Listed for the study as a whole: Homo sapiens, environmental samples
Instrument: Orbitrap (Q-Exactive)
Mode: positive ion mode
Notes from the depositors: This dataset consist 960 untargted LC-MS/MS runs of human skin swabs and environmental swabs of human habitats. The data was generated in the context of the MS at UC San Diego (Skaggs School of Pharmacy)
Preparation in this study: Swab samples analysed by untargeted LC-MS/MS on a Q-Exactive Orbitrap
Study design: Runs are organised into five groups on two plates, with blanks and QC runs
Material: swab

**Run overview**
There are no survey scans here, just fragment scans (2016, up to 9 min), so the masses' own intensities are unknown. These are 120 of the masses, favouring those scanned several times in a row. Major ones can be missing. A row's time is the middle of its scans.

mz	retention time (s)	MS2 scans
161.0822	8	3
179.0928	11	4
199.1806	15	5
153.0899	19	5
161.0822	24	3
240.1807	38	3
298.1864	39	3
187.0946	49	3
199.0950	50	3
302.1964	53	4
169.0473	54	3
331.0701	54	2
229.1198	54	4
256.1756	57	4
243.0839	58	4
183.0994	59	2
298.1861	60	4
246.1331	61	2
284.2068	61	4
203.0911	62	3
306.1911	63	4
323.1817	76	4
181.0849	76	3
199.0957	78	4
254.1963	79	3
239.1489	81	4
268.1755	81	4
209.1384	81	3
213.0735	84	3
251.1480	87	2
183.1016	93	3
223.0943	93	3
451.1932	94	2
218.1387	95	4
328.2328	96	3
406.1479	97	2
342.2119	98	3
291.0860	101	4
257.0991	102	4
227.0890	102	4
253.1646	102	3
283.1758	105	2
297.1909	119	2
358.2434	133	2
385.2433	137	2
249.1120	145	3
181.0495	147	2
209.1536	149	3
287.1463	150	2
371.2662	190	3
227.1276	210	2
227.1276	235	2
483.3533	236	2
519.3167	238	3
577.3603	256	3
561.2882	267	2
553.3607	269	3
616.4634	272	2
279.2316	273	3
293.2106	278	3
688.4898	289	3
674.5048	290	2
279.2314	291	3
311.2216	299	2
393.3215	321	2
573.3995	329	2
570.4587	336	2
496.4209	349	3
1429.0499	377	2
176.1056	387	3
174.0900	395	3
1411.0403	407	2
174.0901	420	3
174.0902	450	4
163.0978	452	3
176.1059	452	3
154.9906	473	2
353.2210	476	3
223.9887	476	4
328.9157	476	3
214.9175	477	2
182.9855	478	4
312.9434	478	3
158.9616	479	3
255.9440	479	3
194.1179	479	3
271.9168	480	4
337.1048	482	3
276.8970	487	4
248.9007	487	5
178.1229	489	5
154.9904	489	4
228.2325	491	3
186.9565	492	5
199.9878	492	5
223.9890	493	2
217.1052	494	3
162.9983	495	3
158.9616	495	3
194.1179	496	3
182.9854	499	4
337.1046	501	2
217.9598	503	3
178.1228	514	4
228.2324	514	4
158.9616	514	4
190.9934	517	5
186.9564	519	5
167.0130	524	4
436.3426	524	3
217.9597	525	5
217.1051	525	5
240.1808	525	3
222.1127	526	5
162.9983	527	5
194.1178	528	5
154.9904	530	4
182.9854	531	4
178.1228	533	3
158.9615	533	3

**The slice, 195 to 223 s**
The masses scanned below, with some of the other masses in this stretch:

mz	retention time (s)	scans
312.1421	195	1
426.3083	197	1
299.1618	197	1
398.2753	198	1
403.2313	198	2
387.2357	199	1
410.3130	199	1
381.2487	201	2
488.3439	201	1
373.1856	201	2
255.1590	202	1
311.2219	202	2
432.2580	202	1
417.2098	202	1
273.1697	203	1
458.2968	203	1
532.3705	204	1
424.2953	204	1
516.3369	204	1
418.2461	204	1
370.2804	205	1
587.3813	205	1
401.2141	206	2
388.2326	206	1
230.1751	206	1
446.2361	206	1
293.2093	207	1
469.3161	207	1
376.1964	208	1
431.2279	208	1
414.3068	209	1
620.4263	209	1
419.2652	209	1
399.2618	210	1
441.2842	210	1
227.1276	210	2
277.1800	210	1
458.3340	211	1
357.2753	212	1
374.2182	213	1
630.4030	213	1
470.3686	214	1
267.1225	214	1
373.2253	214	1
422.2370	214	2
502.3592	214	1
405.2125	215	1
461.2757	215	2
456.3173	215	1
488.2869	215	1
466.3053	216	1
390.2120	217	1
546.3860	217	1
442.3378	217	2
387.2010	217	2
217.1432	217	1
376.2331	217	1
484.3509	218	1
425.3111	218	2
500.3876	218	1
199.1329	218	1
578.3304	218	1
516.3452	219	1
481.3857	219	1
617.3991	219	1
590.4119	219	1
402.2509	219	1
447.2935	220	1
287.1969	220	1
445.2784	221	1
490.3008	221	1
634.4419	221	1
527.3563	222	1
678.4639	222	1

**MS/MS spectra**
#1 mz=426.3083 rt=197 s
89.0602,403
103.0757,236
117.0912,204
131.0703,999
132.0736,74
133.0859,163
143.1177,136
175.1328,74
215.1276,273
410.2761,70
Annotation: Tentative composition C20H44NO8+. This ion alone may not settle the call. Estimated probability 0.56.
Peaks: 89.0602: C4H9O2+ | 103.0757: C5H11O2+ | 117.0912: C6H13O2+ | 175.1328: C9H19O3+ | 215.1276: C11H19O4+ | 410.2761: C19H40NO8+ (loss of CH4)

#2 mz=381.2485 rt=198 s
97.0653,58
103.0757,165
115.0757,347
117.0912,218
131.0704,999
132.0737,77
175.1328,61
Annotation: Likely formula C18H36O8 ([M+H]+, ion C18H37O8+). This ion alone may not settle the call. Estimated probability 0.78.
Peaks: 97.0653: C6H9O+ | 103.0757: C5H11O2+ | 115.0757: C6H11O2+ | 117.0912: C6H13O2+ | 175.1328: C9H19O3+

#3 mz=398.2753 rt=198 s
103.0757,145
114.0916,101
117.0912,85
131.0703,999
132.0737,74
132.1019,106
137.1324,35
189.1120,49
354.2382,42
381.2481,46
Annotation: Elutes with scan 2, and the two masses fit one molecule, C18H36O8, as [M+H]+ there and [M+NH4]+ here. That would make the ion C18H40NO8+.
Peaks: 103.0757: C5H11O2+ | 117.0912: C6H13O2+ | 189.1120: C9H17O4+ | 381.2481: C18H37O8+ (loss of NH3)

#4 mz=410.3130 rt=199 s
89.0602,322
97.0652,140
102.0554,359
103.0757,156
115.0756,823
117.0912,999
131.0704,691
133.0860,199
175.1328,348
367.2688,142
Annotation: By mass alone: 117.0912 C6H13O2+, 115.0756 C6H11O2+, 103.0757 C5H11O2+, 102.0554 C4H8NO2+, 97.0652 C6H9O+, 89.0602 C4H9O2+. Often a marker: 89.0602 (polyethylene glycol unit); isomers are possible. Formula candidates: C20H44NO7+, score 0.11. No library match.

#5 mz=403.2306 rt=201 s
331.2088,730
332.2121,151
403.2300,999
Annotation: Comes out with scan 2, and the two masses fit one molecule, C18H36O8, as [M+H]+ there and [M+Na]+ here. So this ion is probably C18H36NaO8+.
Peaks: 331.2088: C15H32NaO6+ (loss of C3H4O2) | 403.2300: precursor

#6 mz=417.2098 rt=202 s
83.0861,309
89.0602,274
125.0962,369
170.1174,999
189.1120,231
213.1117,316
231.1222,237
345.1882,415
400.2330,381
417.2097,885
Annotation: By mass alone: 125.0962 C8H13O+, 89.0602 C4H9O2+, 83.0861 C6H11+. Often a marker: 89.0602 (polyethylene glycol unit); isomers are possible. No formula scored well. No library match.

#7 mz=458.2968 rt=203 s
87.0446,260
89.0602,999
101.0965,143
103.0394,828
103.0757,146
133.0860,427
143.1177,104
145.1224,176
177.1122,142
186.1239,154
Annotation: Formula candidates: C20H44NO10+, score 0.60. If C20H44NO10+: peaks explained: 145.1224 C8H17O2+, 103.0757 C5H11O2+, 103.0394 C4H7O3+, 101.0965 C6H13O+, 89.0602 C4H9O2+, 87.0446 C4H7O2+. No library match.

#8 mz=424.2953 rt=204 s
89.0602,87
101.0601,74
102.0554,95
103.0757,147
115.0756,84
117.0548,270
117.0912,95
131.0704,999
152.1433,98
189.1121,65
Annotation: By mass alone: 152.1433 C10H18N+, 117.0912 C6H13O2+, 117.0548 C5H9O3+, 115.0756 C6H11O2+, 103.0757 C5H11O2+, 102.0554 C4H8NO2+, 101.0601 C5H9O2+, 89.0602 C4H9O2+. No formula scored well. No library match.

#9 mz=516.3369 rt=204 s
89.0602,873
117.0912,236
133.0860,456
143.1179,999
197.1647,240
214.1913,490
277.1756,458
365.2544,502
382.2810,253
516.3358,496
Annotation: By mass alone: 117.0912 C6H13O2+, 89.0602 C4H9O2+. Often a marker: 89.0602 (polyethylene glycol unit); isomers are possible. No formula scored well. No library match.

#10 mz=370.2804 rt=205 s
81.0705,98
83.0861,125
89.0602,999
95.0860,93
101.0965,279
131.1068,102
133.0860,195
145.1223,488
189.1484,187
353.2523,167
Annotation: Likely formula C17H36O7 ([M+NH4]+, ion C17H40NO7+). Estimated probability 0.79.
Peaks: 81.0705: C6H9+ | 83.0861: C6H11+ | 89.0602: C4H9O2+ | 95.0860: C7H11+ | 101.0965: C6H13O+ | 131.1068: C7H15O2+ | 145.1223: C8H17O2+ | 189.1484: C10H21O3+

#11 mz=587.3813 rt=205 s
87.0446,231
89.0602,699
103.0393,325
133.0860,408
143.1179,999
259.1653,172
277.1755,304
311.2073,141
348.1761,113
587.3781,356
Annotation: By mass alone: 103.0393 C4H7O3+, 89.0602 C4H9O2+, 87.0446 C4H7O2+. Often a marker: 89.0602 (polyethylene glycol unit); isomers are possible. No formula scored well. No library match.

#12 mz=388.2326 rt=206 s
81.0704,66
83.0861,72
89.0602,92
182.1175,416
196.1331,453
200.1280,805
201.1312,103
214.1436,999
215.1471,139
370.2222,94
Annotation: Tentative composition C19H34NO7+. This spectrum alone may not be enough to confirm it. Estimated probability 0.55.
Peaks: 81.0704: C6H9+ | 83.0861: C6H11+ | 89.0602: C4H9O2+ | 182.1175: C10H16NO2+ | 196.1331: C11H18NO2+ | 200.1280: C10H18NO3+ | 214.1436: C11H20NO3+ | 370.2222: C19H32NO6+ (loss of H2O)

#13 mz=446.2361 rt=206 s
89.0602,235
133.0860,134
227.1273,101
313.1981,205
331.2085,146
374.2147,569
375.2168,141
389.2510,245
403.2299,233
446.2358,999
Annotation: By mass alone: 89.0602 C4H9O2+. Often a marker: 89.0602 (polyethylene glycol unit); isomers are possible. No formula scored well. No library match.

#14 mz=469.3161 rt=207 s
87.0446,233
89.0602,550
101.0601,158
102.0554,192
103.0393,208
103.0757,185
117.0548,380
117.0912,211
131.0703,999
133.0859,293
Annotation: By mass alone: 117.0912 C6H13O2+, 117.0548 C5H9O3+, 103.0757 C5H11O2+, 103.0393 C4H7O3+, 102.0554 C4H8NO2+, 101.0601 C5H9O2+, 89.0602 C4H9O2+, 87.0446 C4H7O2+. Often a marker: 89.0602 (polyethylene glycol unit); isomers are possible. No formula scored well. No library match.

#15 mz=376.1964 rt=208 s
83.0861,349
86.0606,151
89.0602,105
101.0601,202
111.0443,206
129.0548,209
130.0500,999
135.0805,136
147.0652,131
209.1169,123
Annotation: Tentative composition C17H30NO8+. Estimated probability 0.65.
Peaks: 83.0861: C6H11+ | 86.0606: C4H8NO+ | 89.0602: C4H9O2+ | 101.0601: C5H9O2+ | 111.0443: C6H7O2+ | 129.0548: C6H9O3+ | 130.0500: C5H8NO3+ | 135.0805: C9H11O+ | 147.0652: C6H11O4+ | 209.1169: C12H17O3+

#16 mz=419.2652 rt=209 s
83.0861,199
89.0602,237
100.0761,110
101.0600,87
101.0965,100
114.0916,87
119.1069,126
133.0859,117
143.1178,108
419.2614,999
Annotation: By mass alone: 119.1069 C6H15O2+, 114.0916 C6H12NO+, 101.0965 C6H13O+, 101.0600 C5H9O2+, 100.0761 C5H10NO+, 89.0602 C4H9O2+, 83.0861 C6H11+. Often a marker: 89.0602 (polyethylene glycol unit); isomers are possible. No formula scored well. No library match.

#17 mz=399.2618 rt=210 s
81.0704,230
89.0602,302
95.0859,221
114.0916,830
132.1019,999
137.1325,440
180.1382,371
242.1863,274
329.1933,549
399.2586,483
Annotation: By mass alone: 137.1325 C10H17+, 114.0916 C6H12NO+, 95.0859 C7H11+, 89.0602 C4H9O2+, 81.0704 C6H9+. Often a marker: 89.0602 (polyethylene glycol unit); isomers are possible. No formula scored well. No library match.

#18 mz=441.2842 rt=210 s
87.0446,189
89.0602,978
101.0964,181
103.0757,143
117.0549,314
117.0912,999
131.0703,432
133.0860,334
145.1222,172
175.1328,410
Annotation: Formula candidates: C24H41O7+, score 0.83. If C24H41O7+: assigned ions: 175.1328 C9H19O3+, 145.1222 C8H17O2+, 117.0912 C6H13O2+, 117.0549 C5H9O3+, 103.0757 C5H11O2+, 101.0964 C6H13O+, 87.0446 C4H7O2+. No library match.

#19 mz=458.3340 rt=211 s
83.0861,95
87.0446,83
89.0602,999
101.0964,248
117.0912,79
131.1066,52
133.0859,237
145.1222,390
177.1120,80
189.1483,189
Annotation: Tentative composition C21H48NO9+. Estimated probability 0.68.
Peaks: 83.0861: C6H11+ | 87.0446: C4H7O2+ | 89.0602: C4H9O2+ | 101.0964: C6H13O+ | 117.0912: C6H13O2+ | 131.1066: C7H15O2+ | 145.1222: C8H17O2+ | 189.1483: C10H21O3+

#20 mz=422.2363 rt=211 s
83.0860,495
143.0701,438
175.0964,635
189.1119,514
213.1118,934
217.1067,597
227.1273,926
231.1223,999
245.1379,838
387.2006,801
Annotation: Tentative composition C19H36NO9+.
Peaks: 83.0860: C6H11+ | 143.0701: C7H11O3+ | 175.0964: C8H15O4+ | 189.1119: C9H17O4+ | 213.1118: C11H17O4+ | 217.1067: C10H17O5+ | 231.1223: C11H19O5+ | 245.1379: C12H21O5+ | 387.2006: C19H31O8+ (loss of H2O + NH3)

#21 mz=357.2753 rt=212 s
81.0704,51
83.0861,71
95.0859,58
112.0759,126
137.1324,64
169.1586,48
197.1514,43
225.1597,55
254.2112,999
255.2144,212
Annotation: Tentative composition C19H37N2O4+. Estimated probability 0.65.
Peaks: 81.0704: C6H9+ | 83.0861: C6H11+ | 95.0859: C7H11+ | 112.0759: C6H10NO+ | 137.1324: C10H17+ | 169.1586: C11H21O+ | 225.1597: C12H21N2O2+ | 254.2112: C15H28NO2+
Ranked candidates for C19H36N2O4 [M+H]+: CCCCCCCC(=O)CCCC(=O)NCCC[N+](C)(C)CC(=O)[O-] (in silico): 0.11 | not listed: 0.89

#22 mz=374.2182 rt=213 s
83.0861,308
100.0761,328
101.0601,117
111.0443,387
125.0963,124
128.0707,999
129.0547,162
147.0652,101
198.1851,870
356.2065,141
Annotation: Formula candidates: C18H32NO7+, score 0.84. Top candidate: [M+H]+ of C18H31NO7. If C18H32NO7+: fragment formulas: 356.2065 C18H30NO6+, 198.1851 C12H24NO+, 147.0652 C6H11O4+, 129.0547 C6H9O3+, 128.0707 C6H10NO2+, 125.0963 C8H13O+, 111.0443 C6H7O2+, 101.0601 C5H9O2+, 100.0761 C5H10NO+, 83.0861 C6H11+. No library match.

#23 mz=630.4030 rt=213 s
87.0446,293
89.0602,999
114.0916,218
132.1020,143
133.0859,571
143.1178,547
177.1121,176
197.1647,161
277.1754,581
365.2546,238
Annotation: By mass alone: 114.0916 C6H12NO+, 89.0602 C4H9O2+, 87.0446 C4H7O2+. Often a marker: 89.0602 (polyethylene glycol unit); isomers are possible. No formula scored well. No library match.

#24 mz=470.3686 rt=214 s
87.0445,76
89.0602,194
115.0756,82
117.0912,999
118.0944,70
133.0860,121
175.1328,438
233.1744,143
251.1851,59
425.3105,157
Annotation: Likely formula C23H48O8 ([M+NH4]+, ion C23H52NO8+). Estimated probability 0.78.
Peaks: 87.0445: C4H7O2+ | 89.0602: C4H9O2+ | 115.0756: C6H11O2+ | 117.0912: C6H13O2+ | 175.1328: C9H19O3+ | 233.1744: C12H25O4+ | 251.1851: C12H27O5+ | 425.3105: C21H45O8+ (loss of C2H7N)
Ranked candidates for C23H48O8 [M+NH4]+: CCOCC(C)OCC(C)OCC(C)OCC(C)OCC(C)OCC(C)OCC(C)O: 0.37 | CCOC(C)COC(C)COC(C)COC(C)COC(C)COC(C)COC(C)CO: 0.09 | not listed: 0.54

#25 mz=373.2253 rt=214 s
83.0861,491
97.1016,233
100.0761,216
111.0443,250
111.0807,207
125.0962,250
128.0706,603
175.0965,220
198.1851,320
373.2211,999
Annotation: By mass alone: 125.0962 C8H13O+, 111.0807 C7H11O+, 111.0443 C6H7O2+, 100.0761 C5H10NO+, 97.1016 C7H13+, 83.0861 C6H11+. No formula scored well. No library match.

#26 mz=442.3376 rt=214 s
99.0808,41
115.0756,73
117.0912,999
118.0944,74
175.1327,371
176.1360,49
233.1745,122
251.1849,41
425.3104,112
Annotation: Likely PPG (7), CC(O)COC(C)COC(C)COC(C)COC(C)COC(C)COC(C)CO (C21H44O8, [M+NH4]+). Estimated probability 0.76. Likely class: Organooxygen compounds.
Peaks: 99.0808: C6H11O+ | 115.0756: C6H11O2+ | 117.0912: C6H13O2+ | 175.1327: C9H19O3+ | 233.1745: C12H25O4+ | 251.1849: C12H27O5+ | 425.3104: C21H45O8+ (loss of NH3)
Ranked candidates for C21H44O8 [M+NH4]+: PPG (7), CC(O)COC(C)COC(C)COC(C)COC(C)COC(C)COC(C)CO: 0.76 | CC(O)COCC(C)OCC(C)OCC(C)OCC(C)OCC(C)OCC(C)O: 0.04 | not listed: 0.20

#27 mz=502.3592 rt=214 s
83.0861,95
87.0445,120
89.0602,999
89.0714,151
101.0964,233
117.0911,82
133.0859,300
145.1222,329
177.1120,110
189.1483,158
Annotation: By mass alone: 117.0911 C6H13O2+, 101.0964 C6H13O+, 89.0714 C3H9N2O+, 89.0602 C4H9O2+, 87.0445 C4H7O2+, 83.0861 C6H11+. Often a marker: 89.0602 (polyethylene glycol unit); isomers are possible. No formula scored well. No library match.

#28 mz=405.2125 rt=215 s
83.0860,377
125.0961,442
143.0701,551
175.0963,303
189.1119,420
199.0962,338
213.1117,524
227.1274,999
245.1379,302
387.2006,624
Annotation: Tentative composition C19H33O9+.
Peaks: 83.0860: C6H11+ | 125.0961: C8H13O+ | 143.0701: C7H11O3+ | 175.0963: C8H15O4+ | 189.1119: C9H17O4+ | 199.0962: C10H15O4+ | 213.1117: C11H17O4+ | 227.1274: C12H19O4+ | 245.1379: C12H21O5+ | 387.2006: C19H31O8+ (loss of H2O)

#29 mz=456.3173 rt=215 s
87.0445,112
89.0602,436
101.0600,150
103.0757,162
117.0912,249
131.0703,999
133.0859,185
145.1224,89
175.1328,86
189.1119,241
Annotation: Likely formula C21H42O9 ([M+NH4]+, ion C21H46NO9+). A better scan would help confirm this. Estimated probability 0.83.
Peaks: 87.0445: C4H7O2+ | 89.0602: C4H9O2+ | 101.0600: C5H9O2+ | 103.0757: C5H11O2+ | 117.0912: C6H13O2+ | 145.1224: C8H17O2+ | 175.1328: C9H19O3+ | 189.1119: C9H17O4+

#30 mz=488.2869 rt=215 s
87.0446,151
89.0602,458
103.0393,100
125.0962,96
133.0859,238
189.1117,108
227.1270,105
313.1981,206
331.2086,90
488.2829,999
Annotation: By mass alone: 103.0393 C4H7O3+, 89.0602 C4H9O2+, 87.0446 C4H7O2+. Often a marker: 89.0602 (polyethylene glycol unit); isomers are possible. No formula scored well. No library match.

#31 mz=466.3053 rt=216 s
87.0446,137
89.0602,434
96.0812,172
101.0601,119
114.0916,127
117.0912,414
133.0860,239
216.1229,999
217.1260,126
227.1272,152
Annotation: By mass alone: 117.0912 C6H13O2+, 114.0916 C6H12NO+, 101.0601 C5H9O2+, 96.0812 C6H10N+, 89.0602 C4H9O2+, 87.0446 C4H7O2+. Often a marker: 89.0602 (polyethylene glycol unit); isomers are possible. No formula scored well. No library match.

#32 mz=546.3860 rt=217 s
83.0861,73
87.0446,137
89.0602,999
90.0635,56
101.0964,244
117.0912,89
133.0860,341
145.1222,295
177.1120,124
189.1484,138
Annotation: By mass alone: 117.0912 C6H13O2+, 101.0964 C6H13O+, 89.0602 C4H9O2+, 87.0446 C4H7O2+, 83.0861 C6H11+. Often a marker: 89.0602 (polyethylene glycol unit); isomers are possible. No formula scored well. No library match.

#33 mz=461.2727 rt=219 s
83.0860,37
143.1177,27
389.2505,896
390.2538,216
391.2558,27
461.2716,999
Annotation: Likely formula C21H42O9 ([M+Na]+, ion C21H42NaO9+). Estimated probability 0.77.
Peaks: 83.0860: C6H11+ | 389.2505: C18H38NaO7+ (loss of C3H4O2) | 461.2716: precursor
Ranked candidates for C21H42O9 [M+Na]+: CC(O)COC(C)COC(C)COC(C)COC(C)COC(C)COCCC(=O)O: 0.24 | CC(O)COC(C)COC(C)COC(C)COC(C)COC(C)COC(C)C(=O)O (in silico): 0.11 | not listed: 0.65

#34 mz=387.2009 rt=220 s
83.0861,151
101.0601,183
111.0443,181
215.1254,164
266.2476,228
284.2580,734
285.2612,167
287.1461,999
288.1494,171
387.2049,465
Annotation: Tentative composition C19H31O8+. A better scan would help confirm this.

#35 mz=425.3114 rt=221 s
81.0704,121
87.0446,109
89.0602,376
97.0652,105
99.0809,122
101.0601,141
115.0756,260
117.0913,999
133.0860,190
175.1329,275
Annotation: Appears at about the same time as scan 26, and the two masses fit one molecule, C21H44O8, as [M+NH4]+ there and [M+H]+ here. [M+H]+ of C21H44O8; probably PPG (7), CC(O)COC(C)COC(C)COC(C)COC(C)COC(C)COC(C)CO or a near isomer. Estimated probability 0.75.
Peaks: 81.0704: C6H9+ | 87.0446: C4H7O2+ | 89.0602: C4H9O2+ | 97.0652: C6H9O+ | 99.0809: C6H11O+ | 101.0601: C5H9O2+ | 115.0756: C6H11O2+ | 117.0913: C6H13O2+ | 175.1329: C9H19O3+
Ranked candidates for C21H44O8 [M+H]+: PPG (7), CC(O)COC(C)COC(C)COC(C)COC(C)COC(C)COC(C)CO: 0.33 | OCCCOCCCOCCCOCCCOCCCOCCCOCCCO: 0.05 | CC(O)COCC(C)OCC(C)OCC(C)OCC(C)OCC(C)OCC(C)O: 0.04 | not listed: 0.58

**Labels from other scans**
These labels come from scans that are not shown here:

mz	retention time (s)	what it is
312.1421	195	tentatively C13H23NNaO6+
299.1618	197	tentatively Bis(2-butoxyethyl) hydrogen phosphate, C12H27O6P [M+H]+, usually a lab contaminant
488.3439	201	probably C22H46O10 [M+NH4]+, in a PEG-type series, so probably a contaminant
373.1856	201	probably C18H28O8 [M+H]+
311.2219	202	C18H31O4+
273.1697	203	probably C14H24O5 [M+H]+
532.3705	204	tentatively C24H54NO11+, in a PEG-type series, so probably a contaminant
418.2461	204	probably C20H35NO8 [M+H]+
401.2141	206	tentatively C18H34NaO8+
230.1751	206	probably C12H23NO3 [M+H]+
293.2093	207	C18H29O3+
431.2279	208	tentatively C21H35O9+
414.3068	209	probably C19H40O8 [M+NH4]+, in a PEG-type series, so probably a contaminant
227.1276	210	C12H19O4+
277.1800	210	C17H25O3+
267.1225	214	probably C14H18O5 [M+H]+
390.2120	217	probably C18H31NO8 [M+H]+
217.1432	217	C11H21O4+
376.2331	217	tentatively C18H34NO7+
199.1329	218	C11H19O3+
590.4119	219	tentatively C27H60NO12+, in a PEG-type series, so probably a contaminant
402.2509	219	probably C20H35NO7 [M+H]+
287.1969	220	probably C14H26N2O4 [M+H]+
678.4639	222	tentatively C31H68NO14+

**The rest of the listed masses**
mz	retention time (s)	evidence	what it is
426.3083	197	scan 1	tentatively C20H44NO8+
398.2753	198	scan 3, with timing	probably [M+NH4]+ of the molecule that gives 381.2487 (C18H36O8)
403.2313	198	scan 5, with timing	probably [M+Na]+ of the molecule that gives 381.2487 (C18H36O8)
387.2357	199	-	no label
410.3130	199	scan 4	no label
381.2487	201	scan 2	probably C18H36O8 [M+H]+
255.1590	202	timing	probably [M+H-H2O]+ of the molecule that gives 273.1697 (C14H24O5)
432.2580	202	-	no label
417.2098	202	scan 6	no label
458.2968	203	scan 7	no label
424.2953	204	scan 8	no label
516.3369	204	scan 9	no label
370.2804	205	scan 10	probably C17H36O7 [M+NH4]+, in a PEG-type series, so probably a contaminant
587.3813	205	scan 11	no label
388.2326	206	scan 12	tentatively C19H34NO7+
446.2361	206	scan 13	no label
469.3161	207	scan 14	no label
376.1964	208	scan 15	tentatively C17H30NO8+
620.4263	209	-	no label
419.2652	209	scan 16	no label
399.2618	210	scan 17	no label
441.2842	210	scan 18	no label
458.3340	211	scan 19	tentatively C21H48NO9+, in a PEG-type series, so probably a contaminant
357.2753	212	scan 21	tentatively C19H37N2O4+
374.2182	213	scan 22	no label
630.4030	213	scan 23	no label
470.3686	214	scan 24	probably C23H48O8 [M+NH4]+
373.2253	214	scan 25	no label
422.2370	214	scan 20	tentatively C19H36NO9+
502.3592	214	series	likely a PEG-type polymer or detergent, one of a series with steps of C2H4O
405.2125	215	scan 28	tentatively C19H33O9+
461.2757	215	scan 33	probably C21H42O9 [M+Na]+
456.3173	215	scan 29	probably C21H42O9 [M+NH4]+
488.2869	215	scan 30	no label
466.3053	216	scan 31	no label
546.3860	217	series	likely a PEG-type polymer or detergent, one of a series with steps of C2H4O
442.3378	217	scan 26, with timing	probably [M+NH4]+ of the molecule that gives 425.3111 (likely PPG (7) or an isomer), usually a lab contaminant
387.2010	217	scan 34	tentatively C19H31O8+
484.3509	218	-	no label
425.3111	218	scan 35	likely PPG (7) or an isomer, C21H44O8 [M+H]+, usually a lab contaminant
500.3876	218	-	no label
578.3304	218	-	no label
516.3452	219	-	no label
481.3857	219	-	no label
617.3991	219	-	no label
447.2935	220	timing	probably [M+Na]+ of the molecule that gives 425.3111 (likely PPG (7) or an isomer), usually a lab contaminant
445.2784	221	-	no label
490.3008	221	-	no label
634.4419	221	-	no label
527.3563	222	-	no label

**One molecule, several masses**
- At 201 s, 3 masses probably come from one molecule, C18H36O8: 381.2487 [M+H]+, 403.2313 [M+Na]+ and 398.2753 [M+NH4]+.
- At 203 s, 2 masses probably come from one molecule, C14H24O5: 273.1697 [M+H]+ and 255.1590 [M+H-H2O]+.
- At 218 s, 3 masses probably come from one molecule, likely PPG (7) or an isomer (C21H44O8), usually a lab contaminant: 425.3111 [M+H]+, 447.2935 [M+Na]+ and 442.3378 [M+NH4]+.